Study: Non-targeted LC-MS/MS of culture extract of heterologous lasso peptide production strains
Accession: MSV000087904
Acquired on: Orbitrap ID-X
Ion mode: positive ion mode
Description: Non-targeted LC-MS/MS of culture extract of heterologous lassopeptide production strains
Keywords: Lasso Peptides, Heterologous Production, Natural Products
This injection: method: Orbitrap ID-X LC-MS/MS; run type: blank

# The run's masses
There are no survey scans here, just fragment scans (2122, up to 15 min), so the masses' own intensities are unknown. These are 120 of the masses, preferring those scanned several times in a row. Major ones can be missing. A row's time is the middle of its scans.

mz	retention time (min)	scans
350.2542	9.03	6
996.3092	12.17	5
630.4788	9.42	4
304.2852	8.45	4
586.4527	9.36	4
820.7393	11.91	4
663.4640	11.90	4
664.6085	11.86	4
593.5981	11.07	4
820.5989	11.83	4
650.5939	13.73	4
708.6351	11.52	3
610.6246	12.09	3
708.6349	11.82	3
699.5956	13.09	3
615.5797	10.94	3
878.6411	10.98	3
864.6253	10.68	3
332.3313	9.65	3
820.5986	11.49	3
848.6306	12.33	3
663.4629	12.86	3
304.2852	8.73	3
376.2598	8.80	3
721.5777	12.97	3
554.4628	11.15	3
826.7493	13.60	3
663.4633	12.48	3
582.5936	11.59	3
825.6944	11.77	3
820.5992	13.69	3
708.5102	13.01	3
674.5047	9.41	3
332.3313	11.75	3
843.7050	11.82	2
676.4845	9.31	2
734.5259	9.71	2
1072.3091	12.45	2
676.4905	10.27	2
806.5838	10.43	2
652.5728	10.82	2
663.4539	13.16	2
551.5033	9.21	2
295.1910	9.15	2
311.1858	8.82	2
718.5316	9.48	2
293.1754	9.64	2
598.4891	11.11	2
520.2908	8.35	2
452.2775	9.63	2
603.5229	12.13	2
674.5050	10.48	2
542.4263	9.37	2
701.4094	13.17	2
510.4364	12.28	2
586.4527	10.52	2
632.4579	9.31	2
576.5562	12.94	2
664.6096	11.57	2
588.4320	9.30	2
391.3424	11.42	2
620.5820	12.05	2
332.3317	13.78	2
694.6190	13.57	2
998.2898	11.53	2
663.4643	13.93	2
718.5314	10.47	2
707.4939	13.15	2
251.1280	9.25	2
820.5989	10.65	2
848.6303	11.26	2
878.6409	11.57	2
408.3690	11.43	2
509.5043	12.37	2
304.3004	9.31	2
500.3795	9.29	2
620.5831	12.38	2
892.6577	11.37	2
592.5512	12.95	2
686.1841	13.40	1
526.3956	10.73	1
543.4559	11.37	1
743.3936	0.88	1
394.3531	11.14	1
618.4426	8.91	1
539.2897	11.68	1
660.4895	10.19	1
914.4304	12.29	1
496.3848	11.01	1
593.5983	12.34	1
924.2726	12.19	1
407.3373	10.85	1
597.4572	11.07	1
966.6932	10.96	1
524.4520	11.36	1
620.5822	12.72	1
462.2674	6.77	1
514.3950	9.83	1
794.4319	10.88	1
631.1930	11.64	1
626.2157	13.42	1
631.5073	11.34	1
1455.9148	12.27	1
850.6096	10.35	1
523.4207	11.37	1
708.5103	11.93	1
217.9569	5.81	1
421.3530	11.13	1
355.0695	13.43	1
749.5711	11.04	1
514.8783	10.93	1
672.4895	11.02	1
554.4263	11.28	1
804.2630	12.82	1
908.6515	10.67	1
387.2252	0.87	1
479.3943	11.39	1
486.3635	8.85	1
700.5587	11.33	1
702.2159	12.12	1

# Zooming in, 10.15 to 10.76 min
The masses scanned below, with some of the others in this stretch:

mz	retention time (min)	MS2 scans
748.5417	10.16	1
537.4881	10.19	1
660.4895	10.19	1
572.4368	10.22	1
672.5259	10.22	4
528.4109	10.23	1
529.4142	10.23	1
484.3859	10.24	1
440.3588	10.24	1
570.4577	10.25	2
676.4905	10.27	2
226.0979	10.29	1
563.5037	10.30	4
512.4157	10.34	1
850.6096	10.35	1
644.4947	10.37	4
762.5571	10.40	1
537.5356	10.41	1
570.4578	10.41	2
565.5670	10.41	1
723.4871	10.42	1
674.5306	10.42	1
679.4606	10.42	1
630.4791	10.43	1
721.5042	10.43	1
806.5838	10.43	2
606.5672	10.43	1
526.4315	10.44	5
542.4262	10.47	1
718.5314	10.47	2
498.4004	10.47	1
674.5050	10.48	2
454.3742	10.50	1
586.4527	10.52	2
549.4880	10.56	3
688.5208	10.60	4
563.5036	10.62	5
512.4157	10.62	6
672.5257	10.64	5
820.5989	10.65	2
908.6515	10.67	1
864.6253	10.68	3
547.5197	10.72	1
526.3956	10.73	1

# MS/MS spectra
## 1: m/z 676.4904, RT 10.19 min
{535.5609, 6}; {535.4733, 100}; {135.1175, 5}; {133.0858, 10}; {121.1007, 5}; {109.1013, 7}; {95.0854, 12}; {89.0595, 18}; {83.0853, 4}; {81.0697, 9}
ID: Lipid: PE 31:1 (C36H70NO8P, [M+H]+). Sum composition; the individual chains are not resolved.
Assigned peaks:
- 535.4733 C34H63O4+ (C2H8NO4P lost)
- 135.1175 C10H15+
- 121.1007 C9H13+
- 109.1013 C8H13+
- 95.0854 C7H11+
- 81.0697 C6H9+

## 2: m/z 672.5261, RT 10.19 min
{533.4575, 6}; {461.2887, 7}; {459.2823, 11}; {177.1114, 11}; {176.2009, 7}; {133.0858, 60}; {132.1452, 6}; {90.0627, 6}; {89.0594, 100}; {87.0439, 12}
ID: C34H74NO11+; most likely C34H70O11 as [M+NH4]+. No structure assigned. Estimated probability 0.90. Likely class: Organooxygen compounds.
Assigned peaks:
- 89.0594 C4H9O2+
- 87.0439 C4H7O2+
Chance of each structure for C34H70O11 [M+NH4]+:
- CCCCCCCCCCCCCCOCCOCCOCCOCCOCCOCCOCCOCCOCCOCCO 0.28
- CCCCCCCCCCCCC(C)OCCOCCOCCOCCOCCOCCOCCOCCOCCOCCO (in silico) 0.05
- something else 0.67

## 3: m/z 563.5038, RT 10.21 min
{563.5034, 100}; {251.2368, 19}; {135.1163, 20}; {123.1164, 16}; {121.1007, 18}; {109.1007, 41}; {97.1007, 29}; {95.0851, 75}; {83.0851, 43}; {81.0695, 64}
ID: Ion formula C36H67O4+; adduct and structure open. Estimated probability 0.99. Likely class: Glycerolipids.
Assigned peaks:
- 563.5034 C36H67O4+ precursor
- 251.2368 C17H31O+
- 135.1163 C10H15+
- 123.1164 C9H15+
- 121.1007 C9H13+
- 109.1007 C8H13+
- 97.1007 C7H13+
- 95.0851 C7H11+
- 83.0851 C6H11+
- 81.0695 C6H9+

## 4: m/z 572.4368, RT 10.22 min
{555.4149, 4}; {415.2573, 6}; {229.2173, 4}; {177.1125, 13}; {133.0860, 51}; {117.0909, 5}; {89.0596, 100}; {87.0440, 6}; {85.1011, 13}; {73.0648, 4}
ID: [M+NH4]+ of C28H58O10; a weak lead is CCCCCCCCCCOCCOCCOCCOCCOCCOCCOCCOCCOCCO or something close to it. Estimated probability 0.52. Likely class: Organooxygen compounds.
Assigned peaks:
- 117.0909 C6H13O2+
- 89.0596 C4H9O2+
- 87.0440 C4H7O2+
- 85.1011 C6H13+

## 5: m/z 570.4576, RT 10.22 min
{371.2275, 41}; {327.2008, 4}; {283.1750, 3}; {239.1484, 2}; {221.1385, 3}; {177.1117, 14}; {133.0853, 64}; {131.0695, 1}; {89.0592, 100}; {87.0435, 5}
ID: C29H64NO9+; most likely C29H60O9 as [M+NH4]+. No structure assigned. Estimated probability 0.96. Likely class: Organooxygen compounds.
Assigned peaks:
- 371.2275 C16H35O9+ (C13H29N lost)
- 89.0592 C4H9O2+
- 87.0435 C4H7O2+
Chance of each structure for C29H60O9 [M+NH4]+:
- CCCCCCCCCCCC(C)OCCOCCOCCOCCOCCOCCOCCOCCO 0.26
- CCCCCCCCCCCCCOCCOCCOCCOCCOCCOCCOCCOCCO 0.14
- CCCCCCCCCCC(CC)OCCOCCOCCOCCOCCOCCOCCOCCO (in silico) 0.04
- CCCCCCC(CCCCCC)OCCOCCOCCOCCOCCOCCOCCOCCO (in silico) 0.03
- something else 0.53

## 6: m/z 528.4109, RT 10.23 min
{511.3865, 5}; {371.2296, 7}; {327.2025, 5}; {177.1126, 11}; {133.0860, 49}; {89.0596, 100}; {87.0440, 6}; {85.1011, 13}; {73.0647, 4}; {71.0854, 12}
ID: Likely CCCCCCCCCCOCCOCCOCCOCCOCCOCCOCCOCCO or a close isomer (C26H54O9, [M+NH4]+). Estimated probability 0.70. Likely class: Organooxygen compounds.
Assigned peaks:
- 327.2025 C14H31O8+
- 89.0596 C4H9O2+
- 87.0440 C4H7O2+
- 85.1011 C6H13+
- 73.0647 C4H9O+
- 71.0854 C5H11+

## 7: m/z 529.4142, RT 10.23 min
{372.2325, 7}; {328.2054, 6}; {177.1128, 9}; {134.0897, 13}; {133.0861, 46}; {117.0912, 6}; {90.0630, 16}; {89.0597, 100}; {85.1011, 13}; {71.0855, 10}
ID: [M+NH4]+ of C26H54O9; a weak lead is CCCCCCCCCCOCCOCCOCCOCCOCCOCCOCCOCCO or something close to it. Estimated probability 0.58. Likely class: Organooxygen compounds. The selected precursor is its M+1 isotope peak.

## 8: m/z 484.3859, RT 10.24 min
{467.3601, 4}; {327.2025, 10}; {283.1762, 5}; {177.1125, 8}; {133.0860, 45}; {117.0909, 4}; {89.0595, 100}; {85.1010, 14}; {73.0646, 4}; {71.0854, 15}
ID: [M+NH4]+ of C24H50O8; a weak lead is CCCCCCCCCCOCCOCCOCCOCCOCCOCCOCCO or something close to it. Estimated probability 0.67. Likely class: Organooxygen compounds.
Assigned peaks:
- 89.0595 C4H9O2+
- 85.1010 C6H13+
- 71.0854 C5H11+

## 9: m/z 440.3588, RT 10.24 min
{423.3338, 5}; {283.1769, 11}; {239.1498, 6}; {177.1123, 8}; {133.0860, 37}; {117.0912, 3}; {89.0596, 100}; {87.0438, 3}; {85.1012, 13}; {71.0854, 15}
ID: [M+NH4]+ of C22H46O7; a weak lead is CCCCCCCCCCOCCOCCOCCOCCOCCOCCO or something close to it. Estimated probability 0.63.
Assigned peaks:
- 89.0596 C4H9O2+
- 85.1012 C6H13+
- 71.0854 C5H11+

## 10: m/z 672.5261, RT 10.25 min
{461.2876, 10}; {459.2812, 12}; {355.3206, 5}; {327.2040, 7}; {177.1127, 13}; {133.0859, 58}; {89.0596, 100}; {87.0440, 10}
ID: C34H74NO11+; most likely C34H70O11 as [M+NH4]+. No structure assigned. Estimated probability 0.92. Likely class: Organooxygen compounds.
Assigned peaks:
- 459.2812 C20H43O11+
- 355.3206 C22H43O3+
- 89.0596 C4H9O2+
- 87.0440 C4H7O2+
Chance of each structure for C34H70O11 [M+NH4]+:
- CCCCCCCCCCCCCCOCCOCCOCCOCCOCCOCCOCCOCCOCCOCCO 0.28
- CCCCCCCCCCCCC(C)OCCOCCOCCOCCOCCOCCOCCOCCOCCOCCO (in silico) 0.05
- something else 0.67

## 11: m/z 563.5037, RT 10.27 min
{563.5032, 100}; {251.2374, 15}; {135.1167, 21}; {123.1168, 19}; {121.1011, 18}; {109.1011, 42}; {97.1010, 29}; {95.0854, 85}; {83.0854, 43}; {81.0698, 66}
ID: C36H67O4+; most likely C36H68O5 as [M+H-H2O]+. No structure assigned. Estimated probability 0.94. Likely class: Glycerolipids.
Assigned peaks:
- 563.5032 C36H67O4+ precursor
- 251.2374 C17H31O+
- 135.1167 C10H15+
- 123.1168 C9H15+
- 121.1011 C9H13+
- 109.1011 C8H13+
- 97.1010 C7H13+
- 95.0854 C7H11+
- 83.0854 C6H11+
- 81.0698 C6H9+

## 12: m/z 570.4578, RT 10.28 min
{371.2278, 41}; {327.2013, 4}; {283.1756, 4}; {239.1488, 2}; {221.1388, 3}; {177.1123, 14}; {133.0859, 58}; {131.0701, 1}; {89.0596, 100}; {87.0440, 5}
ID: C29H64NO9+; most likely C29H60O9 as [M+NH4]+. No structure assigned. Estimated probability 0.96. Likely class: Organooxygen compounds.
Assigned peaks:
- 371.2278 C16H35O9+ (C13H29N lost)
- 283.1756 C12H27O7+
- 89.0596 C4H9O2+
- 87.0440 C4H7O2+
Chance of each structure for C29H60O9 [M+NH4]+:
- CCCCCCCCCCCC(C)OCCOCCOCCOCCOCCOCCOCCOCCO 0.26
- CCCCCCCCCCCCCOCCOCCOCCOCCOCCOCCOCCOCCO 0.14
- CCCCCCCCCCC(CC)OCCOCCOCCOCCOCCOCCOCCOCCO (in silico) 0.04
- CCCCCCC(CCCCCC)OCCOCCOCCOCCOCCOCCOCCOCCO (in silico) 0.03
- something else 0.53

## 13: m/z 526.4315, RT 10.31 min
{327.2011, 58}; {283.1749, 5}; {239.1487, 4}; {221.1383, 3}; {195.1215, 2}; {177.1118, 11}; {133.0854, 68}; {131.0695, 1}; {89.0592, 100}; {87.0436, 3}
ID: C27H60NO8+; most likely C27H56O8 as [M+NH4]+. No structure assigned. Estimated probability 0.99. Likely class: Organooxygen compounds.
Assigned peaks:
- 327.2011 C14H31O8+ (C13H29N lost)
- 283.1749 C12H27O7+
- 239.1487 C10H23O6+
Chance of each structure for C27H56O8 [M+NH4]+:
- CCCCCCCCCCCCCOCCOCCOCCOCCOCCOCCOCCO 0.19
- CCCCCCCCCCCC(C)OCCOCCOCCOCCOCCOCCOCCO (in silico) 0.10
- something else 0.71

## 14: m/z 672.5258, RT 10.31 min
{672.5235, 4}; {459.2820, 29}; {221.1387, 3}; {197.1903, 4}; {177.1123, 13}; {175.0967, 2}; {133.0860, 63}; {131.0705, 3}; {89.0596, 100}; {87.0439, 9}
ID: C34H74NO11+; most likely C34H70O11 as [M+NH4]+. No structure assigned. Estimated probability 0.93.
Assigned peaks:
- 672.5235 C34H74NO11+ precursor
- 197.1903 C13H25O+
- 89.0596 C4H9O2+
- 87.0439 C4H7O2+
Chance of each structure for C34H70O11 [M+NH4]+:
- CCCCCCCCCCCCCCOCCOCCOCCOCCOCCOCCOCCOCCOCCOCCO 0.28
- CCCCCCCCCCCCC(C)OCCOCCOCCOCCOCCOCCOCCOCCOCCOCCO (in silico) 0.05
- something else 0.67

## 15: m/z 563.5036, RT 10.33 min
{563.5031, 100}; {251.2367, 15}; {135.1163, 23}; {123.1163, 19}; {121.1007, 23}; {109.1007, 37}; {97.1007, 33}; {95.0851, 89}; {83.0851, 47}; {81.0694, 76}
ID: Ion formula C36H67O4+; adduct and structure open. Estimated probability 0.99.
Assigned peaks:
- 563.5031 C36H67O4+ precursor
- 251.2367 C17H31O+
- 135.1163 C10H15+
- 123.1163 C9H15+
- 121.1007 C9H13+
- 109.1007 C8H13+
- 97.1007 C7H13+
- 95.0851 C7H11+
- 83.0851 C6H11+
- 81.0694 C6H9+

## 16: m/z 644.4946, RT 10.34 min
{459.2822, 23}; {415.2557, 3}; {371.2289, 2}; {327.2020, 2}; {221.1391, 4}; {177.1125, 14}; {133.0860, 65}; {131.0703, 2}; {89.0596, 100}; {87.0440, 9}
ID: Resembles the [M+NH4]+ spectrum of Polidocanol (CCCCCCCCCCCCOCCOCCOCCOCCOCCOCCOCCOCCOCCO, m/z 600.4681); the precursor differs by +C2H4O. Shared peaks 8, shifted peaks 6. So [M+NH4]+ of C32H66O11. The scaffold is a hypothesis.
Assigned peaks:
- 327.2020 C14H31O8+
- 131.0703 C6H11O3+
- 89.0596 C4H9O2+
- 87.0440 C4H7O2+

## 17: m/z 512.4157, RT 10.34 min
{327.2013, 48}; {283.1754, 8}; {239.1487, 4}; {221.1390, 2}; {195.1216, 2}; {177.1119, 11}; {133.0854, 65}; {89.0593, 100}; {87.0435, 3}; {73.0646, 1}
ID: C26H58NO8+; most likely C26H54O8 as [M+NH4]+. No structure assigned. Estimated probability 0.96. Likely class: Organooxygen compounds.
Assigned peaks:
- 327.2013 C14H31O8+ (C12H27N lost)
- 283.1754 C12H27O7+
- 239.1487 C10H23O6+
- 89.0593 C4H9O2+

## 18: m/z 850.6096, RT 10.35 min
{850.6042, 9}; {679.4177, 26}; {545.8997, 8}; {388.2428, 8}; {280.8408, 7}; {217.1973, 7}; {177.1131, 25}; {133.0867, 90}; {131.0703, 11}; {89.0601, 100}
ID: Low-mass fragments fit 131.0703 C6H11O3+, 89.0601 C4H9O2+.

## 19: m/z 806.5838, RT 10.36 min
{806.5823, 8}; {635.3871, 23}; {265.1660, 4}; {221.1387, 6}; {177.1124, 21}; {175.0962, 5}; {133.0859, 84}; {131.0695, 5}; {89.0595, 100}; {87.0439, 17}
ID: C39H84NO15+; most likely C39H80O15 as [M+NH4]+. No structure assigned. Estimated probability 0.74. Likely class: Organooxygen compounds.
Assigned peaks:
- 806.5823 C39H84NO15+ precursor
- 221.1387 C10H21O5+
- 175.0962 C8H15O4+
- 131.0695 C6H11O3+
- 89.0595 C4H9O2+
- 87.0439 C4H7O2+

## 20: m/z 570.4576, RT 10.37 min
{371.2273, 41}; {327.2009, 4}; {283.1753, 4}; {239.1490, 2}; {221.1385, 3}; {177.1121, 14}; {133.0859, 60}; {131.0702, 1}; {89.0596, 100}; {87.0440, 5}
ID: C29H64NO9+; most likely C29H60O9 as [M+NH4]+. No structure assigned. Estimated probability 0.96. Likely class: Organooxygen compounds.
Assigned peaks:
- 371.2273 C16H35O9+ (C13H29N lost)
- 327.2009 C14H31O8+
- 283.1753 C12H27O7+
- 89.0596 C4H9O2+
- 87.0440 C4H7O2+
Chance of each structure for C29H60O9 [M+NH4]+:
- CCCCCCCCCCCC(C)OCCOCCOCCOCCOCCOCCOCCOCCO 0.26
- CCCCCCCCCCCCCOCCOCCOCCOCCOCCOCCOCCOCCO 0.14
- CCCCCCCCCCC(CC)OCCOCCOCCOCCOCCOCCOCCOCCO (in silico) 0.04
- CCCCCCC(CCCCCC)OCCOCCOCCOCCOCCOCCOCCOCCO (in silico) 0.03
- something else 0.53

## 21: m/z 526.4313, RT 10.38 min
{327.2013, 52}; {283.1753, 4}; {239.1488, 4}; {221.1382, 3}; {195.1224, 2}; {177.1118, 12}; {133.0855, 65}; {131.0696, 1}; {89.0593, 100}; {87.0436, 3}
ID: C27H60NO8+; most likely C27H56O8 as [M+NH4]+. No structure assigned. Estimated probability 0.99. Likely class: Organooxygen compounds.
Assigned peaks:
- 327.2013 C14H31O8+ (C13H29N lost)
- 239.1488 C10H23O6+
Chance of each structure for C27H56O8 [M+NH4]+:
- CCCCCCCCCCCCCOCCOCCOCCOCCOCCOCCOCCO 0.19
- CCCCCCCCCCCC(C)OCCOCCOCCOCCOCCOCCOCCO (in silico) 0.10
- something else 0.71

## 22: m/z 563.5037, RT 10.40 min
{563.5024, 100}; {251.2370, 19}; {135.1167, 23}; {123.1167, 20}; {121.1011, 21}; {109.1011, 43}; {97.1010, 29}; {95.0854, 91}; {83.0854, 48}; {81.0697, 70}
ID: C36H67O4+; most likely C36H68O5 as [M+H-H2O]+. No structure assigned. Estimated probability 0.94. Likely class: Glycerolipids.
Assigned peaks:
- 563.5024 C36H67O4+ precursor
- 251.2370 C17H31O+
- 135.1167 C10H15+
- 123.1167 C9H15+
- 121.1011 C9H13+
- 109.1011 C8H13+
- 97.1010 C7H13+
- 95.0854 C7H11+
- 83.0854 C6H11+
- 81.0697 C6H9+

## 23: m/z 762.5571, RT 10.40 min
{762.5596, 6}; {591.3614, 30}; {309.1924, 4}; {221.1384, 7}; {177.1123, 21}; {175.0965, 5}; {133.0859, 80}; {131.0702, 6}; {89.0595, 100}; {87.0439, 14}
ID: Ion formula probably C37H80NO14+. Estimated probability 0.62. Likely class: Organooxygen compounds.
Assigned peaks:
- 762.5596 C37H80NO14+ precursor
- 221.1384 C10H21O5+
- 175.0965 C8H15O4+
- 131.0702 C6H11O3+
- 89.0595 C4H9O2+
- 87.0439 C4H7O2+
Chance of each structure for C37H76O14 [M+NH4]+:
- CCCCCCCCCCCOCCOCCOCCOCCOCCOCCOCCOCCOCCOCCOCCOCCOCCO 0.49
- something else 0.51

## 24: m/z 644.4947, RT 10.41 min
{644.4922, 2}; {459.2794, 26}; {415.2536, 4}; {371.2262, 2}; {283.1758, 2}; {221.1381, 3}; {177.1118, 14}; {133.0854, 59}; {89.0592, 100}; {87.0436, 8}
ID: Level 3: related to the [M+NH4]+ ion of Polidocanol, CCCCCCCCCCCCOCCOCCOCCOCCOCCOCCOCCOCCOCCO, with +C2H4O (+44.0262 Da). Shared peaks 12, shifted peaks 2. That gives C32H66O11 ([M+NH4]+). Treat the relationship as a lead only.
Assigned peaks:
- 644.4922 C32H70NO11+ precursor
- 459.2794 C20H43O11+ (C12H27N lost)
- 415.2536 C18H39O10+
- 371.2262 C16H35O9+
- 283.1758 C12H27O7+
- 221.1381 C10H21O5+
- 89.0592 C4H9O2+
- 87.0436 C4H7O2+

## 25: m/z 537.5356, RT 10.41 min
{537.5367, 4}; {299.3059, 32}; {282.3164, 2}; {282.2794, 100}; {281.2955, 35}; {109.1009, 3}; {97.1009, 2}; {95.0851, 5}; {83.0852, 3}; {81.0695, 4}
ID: Likely N-[2-(hexadecanoylamino)ethyl]hexadecanamide, CCCCCCCCCCCCCCCC(=O)NCCNC(=O)CCCCCCCCCCCCCCC or a close isomer (C34H68N2O2, [M+H]+). Estimated probability 0.72.
Assigned peaks:
- 537.5367 C34H69N2O2+ precursor
- 299.3059 C18H39N2O+
- 282.2794 C18H36NO+
- 281.2955 C18H37N2+
- 95.0851 C7H11+
- 81.0695 C6H9+

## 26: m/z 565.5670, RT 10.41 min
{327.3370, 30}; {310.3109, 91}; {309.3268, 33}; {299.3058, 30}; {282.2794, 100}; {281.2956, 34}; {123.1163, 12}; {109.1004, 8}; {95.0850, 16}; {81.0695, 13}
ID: Likely N-[2-(hexadecanoylamino)ethyl]octadecanamide, CCCCCCCCCCCCCCCCCC(=O)NCCNC(=O)CCCCCCCCCCCCCCC or a close isomer (C36H72N2O2, [M+H]+). Estimated probability 0.72.
Assigned peaks:
- 327.3370 C20H43N2O+
- 310.3109 C20H40NO+
- 309.3268 C20H41N2+
- 299.3058 C18H39N2O+
- 282.2794 C18H36NO+
- 281.2956 C18H37N2+
- 123.1163 C9H15+
- 109.1004 C8H13+
- 95.0850 C7H11+
- 81.0695 C6H9+

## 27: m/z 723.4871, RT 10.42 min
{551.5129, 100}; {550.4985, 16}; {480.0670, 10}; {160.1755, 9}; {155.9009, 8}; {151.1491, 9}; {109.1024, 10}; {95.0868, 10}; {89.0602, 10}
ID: Ion formula probably C35H72NaO13+. Another ion of the same compound would help confirm this.

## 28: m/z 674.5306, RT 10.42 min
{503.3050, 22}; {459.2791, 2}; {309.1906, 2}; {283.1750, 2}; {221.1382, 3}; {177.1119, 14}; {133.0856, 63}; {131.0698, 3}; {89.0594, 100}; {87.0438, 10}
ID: Low-mass fragments fit 89.0594 C4H9O2+, 87.0438 C4H7O2+.

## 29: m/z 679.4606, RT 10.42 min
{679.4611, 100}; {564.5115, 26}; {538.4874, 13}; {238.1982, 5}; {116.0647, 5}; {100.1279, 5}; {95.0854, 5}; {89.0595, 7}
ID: Ion formula probably C33H68NaO12+. Another ion of the same compound would help confirm this.

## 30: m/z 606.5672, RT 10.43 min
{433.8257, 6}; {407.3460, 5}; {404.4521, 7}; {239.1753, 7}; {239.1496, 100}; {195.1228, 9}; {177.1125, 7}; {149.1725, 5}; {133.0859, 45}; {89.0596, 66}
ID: Ion formula probably C35H76NO6+. Estimated probability 0.67.
Assigned peaks:
- 239.1496 C10H23O6+
- 195.1228 C8H19O5+
Chance of each structure for C35H72O6 [M+NH4]+:
- CCCCCCCCCCCCCCCCCCCCCCCCCOCCOCCOCCOCCOCCO (in silico) 0.17
- something else 0.83

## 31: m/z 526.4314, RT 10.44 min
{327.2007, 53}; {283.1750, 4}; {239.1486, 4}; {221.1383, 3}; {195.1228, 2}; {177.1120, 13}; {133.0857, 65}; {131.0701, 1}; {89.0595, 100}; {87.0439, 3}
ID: C27H60NO8+; most likely C27H56O8 as [M+NH4]+. No structure assigned. Estimated probability 0.99. Likely class: Organooxygen compounds.
Assigned peaks:
- 327.2007 C14H31O8+ (C13H29N lost)
- 283.1750 C12H27O7+
- 239.1486 C10H23O6+
Chance of each structure for C27H56O8 [M+NH4]+:
- CCCCCCCCCCCCCOCCOCCOCCOCCOCCOCCOCCO 0.19
- CCCCCCCCCCCC(C)OCCOCCOCCOCCOCCOCCOCCO (in silico) 0.10
- something else 0.71

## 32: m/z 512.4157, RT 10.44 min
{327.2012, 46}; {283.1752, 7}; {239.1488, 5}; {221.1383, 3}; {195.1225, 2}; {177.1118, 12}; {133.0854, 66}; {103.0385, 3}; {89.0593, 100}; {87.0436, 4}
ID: C26H58NO8+; most likely C26H54O8 as [M+NH4]+. No structure assigned. Estimated probability 0.96. Likely class: Organooxygen compounds.
Assigned peaks:
- 327.2012 C14H31O8+ (C12H27N lost)
- 283.1752 C12H27O7+
- 239.1488 C10H23O6+
- 89.0593 C4H9O2+

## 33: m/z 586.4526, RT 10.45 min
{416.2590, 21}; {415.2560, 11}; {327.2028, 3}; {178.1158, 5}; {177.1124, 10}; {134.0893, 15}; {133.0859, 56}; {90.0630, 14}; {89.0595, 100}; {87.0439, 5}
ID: C29H64NO10+; most likely C29H60O10 as [M+NH4]+. No structure assigned. Estimated probability 0.94. Likely class: Organooxygen compounds.
Assigned peaks:
- 89.0595 C4H9O2+
- 87.0439 C4H7O2+
Chance of each structure for C29H60O10 [M+NH4]+:
- CCCCCCCCCCCOCCOCCOCCOCCOCCOCCOCCOCCOCCO 0.17
- CCCCCCCCCC(C)OCCOCCOCCOCCOCCOCCOCCOCCOCCO (in silico) 0.05
- something else 0.78

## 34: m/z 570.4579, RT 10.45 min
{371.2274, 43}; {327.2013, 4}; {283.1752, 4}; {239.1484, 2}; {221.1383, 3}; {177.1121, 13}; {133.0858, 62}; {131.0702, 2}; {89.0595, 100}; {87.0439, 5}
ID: C29H64NO9+; most likely C29H60O9 as [M+NH4]+. No structure assigned. Estimated probability 0.96. Likely class: Organooxygen compounds.
Assigned peaks:
- 371.2274 C16H35O9+ (C13H29N lost)
- 327.2013 C14H31O8+
- 89.0595 C4H9O2+
- 87.0439 C4H7O2+
Chance of each structure for C29H60O9 [M+NH4]+:
- CCCCCCCCCCCC(C)OCCOCCOCCOCCOCCOCCOCCOCCO 0.26
- CCCCCCCCCCCCCOCCOCCOCCOCCOCCOCCOCCOCCO 0.14
- CCCCCCCCCCC(CC)OCCOCCOCCOCCOCCOCCOCCOCCO (in silico) 0.04
- CCCCCCC(CCCCCC)OCCOCCOCCOCCOCCOCCOCCOCCO (in silico) 0.03
- something else 0.53

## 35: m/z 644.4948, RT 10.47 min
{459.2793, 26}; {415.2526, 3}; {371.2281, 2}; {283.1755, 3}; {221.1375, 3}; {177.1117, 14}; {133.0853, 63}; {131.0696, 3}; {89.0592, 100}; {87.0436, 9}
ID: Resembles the [M+NH4]+ spectrum of Polidocanol (CCCCCCCCCCCCOCCOCCOCCOCCOCCOCCOCCOCCOCCO, m/z 600.4681); the precursor differs by +C2H4O. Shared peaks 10, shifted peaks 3. Formula C32H66O11, [M+NH4]+. The formula is firmer than the structure.
Assigned peaks:
- 459.2793 C20H43O11+ (C12H27N lost)
- 415.2526 C18H39O10+
- 371.2281 C16H35O9+
- 283.1755 C12H27O7+
- 221.1375 C10H21O5+
- 131.0696 C6H11O3+
- 89.0592 C4H9O2+
- 87.0436 C4H7O2+

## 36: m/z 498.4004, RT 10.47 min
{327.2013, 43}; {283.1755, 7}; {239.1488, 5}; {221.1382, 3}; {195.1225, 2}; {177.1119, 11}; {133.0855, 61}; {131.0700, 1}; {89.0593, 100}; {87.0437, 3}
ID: [M+NH4]+ of C25H52O8; a weak lead is CCCCCCCCCCCOCCOCCOCCOCCOCCOCCOCCO or something close to it. Estimated probability 0.53. Likely class: Organooxygen compounds.
Assigned peaks:
- 327.2013 C14H31O8+ (C11H25N lost)
- 283.1755 C12H27O7+
- 239.1488 C10H23O6+
- 89.0593 C4H9O2+

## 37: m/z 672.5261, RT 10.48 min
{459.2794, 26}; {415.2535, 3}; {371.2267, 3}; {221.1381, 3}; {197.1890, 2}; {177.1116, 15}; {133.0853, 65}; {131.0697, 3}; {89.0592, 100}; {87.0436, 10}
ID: C34H74NO11+; most likely C34H70O11 as [M+NH4]+. No structure assigned. Estimated probability 0.93. Likely class: Organooxygen compounds.
Assigned peaks:
- 459.2794 C20H43O11+
- 89.0592 C4H9O2+
- 87.0436 C4H7O2+
Chance of each structure for C34H70O11 [M+NH4]+:
- CCCCCCCCCCCCCCOCCOCCOCCOCCOCCOCCOCCOCCOCCOCCO 0.28
- CCCCCCCCCCCCC(C)OCCOCCOCCOCCOCCOCCOCCOCCOCCOCCO (in silico) 0.05
- something else 0.67

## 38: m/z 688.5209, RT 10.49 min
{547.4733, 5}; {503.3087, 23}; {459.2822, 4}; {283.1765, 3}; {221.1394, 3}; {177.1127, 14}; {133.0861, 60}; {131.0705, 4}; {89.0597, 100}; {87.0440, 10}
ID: C34H74NO12+; most likely C34H70O12 as [M+NH4]+. No structure assigned. Estimated probability 0.89. Likely class: Organooxygen compounds.
Assigned peaks:
- 89.0597 C4H9O2+
- 87.0440 C4H7O2+
Chance of each structure for C34H70O12 [M+NH4]+:
- CCCCCCCCCCCCOCCOCCOCCOCCOCCOCCOCCOCCOCCOCCOCCO 0.36
- CCCCCCCCCCC(C)OCCOCCOCCOCCOCCOCCOCCOCCOCCOCCOCCO (in silico) 0.04
- something else 0.60

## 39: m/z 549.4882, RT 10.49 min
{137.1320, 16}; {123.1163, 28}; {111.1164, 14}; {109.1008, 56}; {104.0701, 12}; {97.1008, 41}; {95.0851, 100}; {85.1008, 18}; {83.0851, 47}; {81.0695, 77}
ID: Ion formula C35H65O4+; adduct and structure open. Estimated probability 1.00. Likely class: Glycerolipids.
Assigned peaks:
- 137.1320 C10H17+
- 123.1163 C9H15+
- 111.1164 C8H15+
- 109.1008 C8H13+
- 97.1008 C7H13+
- 95.0851 C7H11+
- 85.1008 C6H13+
- 83.0851 C6H11+
- 81.0695 C6H9+

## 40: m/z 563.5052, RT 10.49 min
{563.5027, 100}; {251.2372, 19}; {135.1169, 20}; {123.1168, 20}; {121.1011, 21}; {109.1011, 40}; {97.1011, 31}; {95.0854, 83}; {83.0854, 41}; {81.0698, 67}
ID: Ion formula C36H67O4+; adduct and structure open. Estimated probability 0.99. Likely class: Glycerolipids.
Assigned peaks:
- 563.5027 C36H67O4+ precursor
- 251.2372 C17H31O+
- 135.1169 C10H15+
- 123.1168 C9H15+
- 121.1011 C9H13+
- 109.1011 C8H13+
- 97.1011 C7H13+
- 95.0854 C7H11+
- 83.0854 C6H11+
- 81.0698 C6H9+

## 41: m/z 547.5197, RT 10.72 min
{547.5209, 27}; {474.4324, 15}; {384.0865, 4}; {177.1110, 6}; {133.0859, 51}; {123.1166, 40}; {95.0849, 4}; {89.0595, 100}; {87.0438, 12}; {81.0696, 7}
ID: Low-mass fragments fit 123.1166 C9H15+, 89.0595 C4H9O2+, 87.0438 C4H7O2+, 81.0696 C6H9+.

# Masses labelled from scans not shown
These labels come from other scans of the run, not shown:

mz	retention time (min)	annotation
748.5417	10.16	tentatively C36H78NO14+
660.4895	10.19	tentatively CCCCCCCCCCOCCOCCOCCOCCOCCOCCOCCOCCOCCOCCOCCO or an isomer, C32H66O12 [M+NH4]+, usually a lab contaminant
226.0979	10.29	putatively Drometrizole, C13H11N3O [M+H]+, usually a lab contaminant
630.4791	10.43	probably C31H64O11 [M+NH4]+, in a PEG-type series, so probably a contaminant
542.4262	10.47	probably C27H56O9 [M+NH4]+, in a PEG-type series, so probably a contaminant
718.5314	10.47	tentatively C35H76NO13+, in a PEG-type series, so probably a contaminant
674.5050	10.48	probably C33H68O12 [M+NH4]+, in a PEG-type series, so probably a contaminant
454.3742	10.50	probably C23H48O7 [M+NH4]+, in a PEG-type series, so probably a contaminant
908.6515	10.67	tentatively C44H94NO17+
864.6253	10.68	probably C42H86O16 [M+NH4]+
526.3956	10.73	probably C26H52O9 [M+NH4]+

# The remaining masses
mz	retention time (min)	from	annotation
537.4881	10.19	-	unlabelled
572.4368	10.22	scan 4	tentatively CCCCCCCCCCOCCOCCOCCOCCOCCOCCOCCOCCOCCO or an isomer, C28H58O10 [M+NH4]+, usually a lab contaminant
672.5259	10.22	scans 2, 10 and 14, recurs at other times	probably C34H70O11 [M+NH4]+ (perhaps background, or a peak's tail)
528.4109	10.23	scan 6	likely CCCCCCCCCCOCCOCCOCCOCCOCCOCCOCCOCCO or an isomer, C26H54O9 [M+NH4]+, usually a lab contaminant
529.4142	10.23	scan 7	perhaps an isotope peak of C26H58NO9+
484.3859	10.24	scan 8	tentatively CCCCCCCCCCOCCOCCOCCOCCOCCOCCOCCO or an isomer, C24H50O8 [M+NH4]+, usually a lab contaminant
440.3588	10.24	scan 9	tentatively CCCCCCCCCCOCCOCCOCCOCCOCCOCCO or an isomer, C22H46O7 [M+NH4]+, usually a lab contaminant
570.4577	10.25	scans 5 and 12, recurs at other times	probably C29H60O9 [M+NH4]+ (perhaps background, or a peak's tail)
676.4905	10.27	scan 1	PE 31:1, C36H70NO8P [M+H]+
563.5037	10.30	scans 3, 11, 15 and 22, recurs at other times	probably C36H68O5 [M+H-H2O]+ (perhaps background, or a peak's tail)
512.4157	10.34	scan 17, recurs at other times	probably C26H54O8 [M+NH4]+ (perhaps background, or a peak's tail)
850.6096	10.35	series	probably a PEG-type polymer or detergent, one of a series 44.026 Da apart in neutral mass
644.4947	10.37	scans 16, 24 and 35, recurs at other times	probably C32H66O11 [M+NH4]+ (perhaps background, or a peak's tail)
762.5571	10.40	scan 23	tentatively C37H80NO14+, in a PEG-type series, so probably a contaminant
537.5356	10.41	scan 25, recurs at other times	likely N-[2-(hexadecanoylamino)ethyl]hexadecanamide or an isomer, C34H68N2O2 [M+H]+, usually a lab contaminant (perhaps background, or a peak's tail)
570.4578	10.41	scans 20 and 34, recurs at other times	probably C29H60O9 [M+NH4]+ (perhaps background, or a peak's tail)
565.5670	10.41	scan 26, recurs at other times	likely N-[2-(hexadecanoylamino)ethyl]octadecanamide or an isomer, C36H72N2O2 [M+H]+, usually a lab contaminant (perhaps background, or a peak's tail)
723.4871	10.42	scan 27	tentatively C35H72NaO13+
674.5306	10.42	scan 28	unlabelled
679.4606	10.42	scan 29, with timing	probably [M+Na]+ of the molecule that gives 674.5050 (C33H68O12), in a PEG-type series, so probably a contaminant
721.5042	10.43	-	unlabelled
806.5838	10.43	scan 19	probably C39H80O15 [M+NH4]+, in a PEG-type series, so probably a contaminant
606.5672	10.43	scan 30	tentatively C35H76NO6+
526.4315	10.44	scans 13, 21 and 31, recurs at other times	probably C27H56O8 [M+NH4]+ (perhaps background, or a peak's tail)
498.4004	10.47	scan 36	tentatively CCCCCCCCCCCOCCOCCOCCOCCOCCOCCOCCO or an isomer, C25H52O8 [M+NH4]+, usually a lab contaminant
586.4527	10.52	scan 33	probably C29H60O10 [M+NH4]+, in a PEG-type series, so probably a contaminant
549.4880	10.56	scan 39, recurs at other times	C35H65O4+ (perhaps background, or a peak's tail)
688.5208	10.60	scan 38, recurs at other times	probably C34H70O12 [M+NH4]+ (perhaps background, or a peak's tail)
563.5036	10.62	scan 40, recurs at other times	C36H67O4+ (perhaps background, or a peak's tail)
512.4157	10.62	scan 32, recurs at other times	probably C26H54O8 [M+NH4]+ (perhaps background, or a peak's tail)
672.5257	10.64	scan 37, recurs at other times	probably C34H70O11 [M+NH4]+ (perhaps background, or a peak's tail)
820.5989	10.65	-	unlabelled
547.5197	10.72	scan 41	unlabelled

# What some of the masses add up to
- At 10.48 min, 2 masses probably come from one molecule, C33H68O12, in a PEG-type series, so probably a contaminant: 674.5050 [M+NH4]+ and 679.4606 [M+Na]+.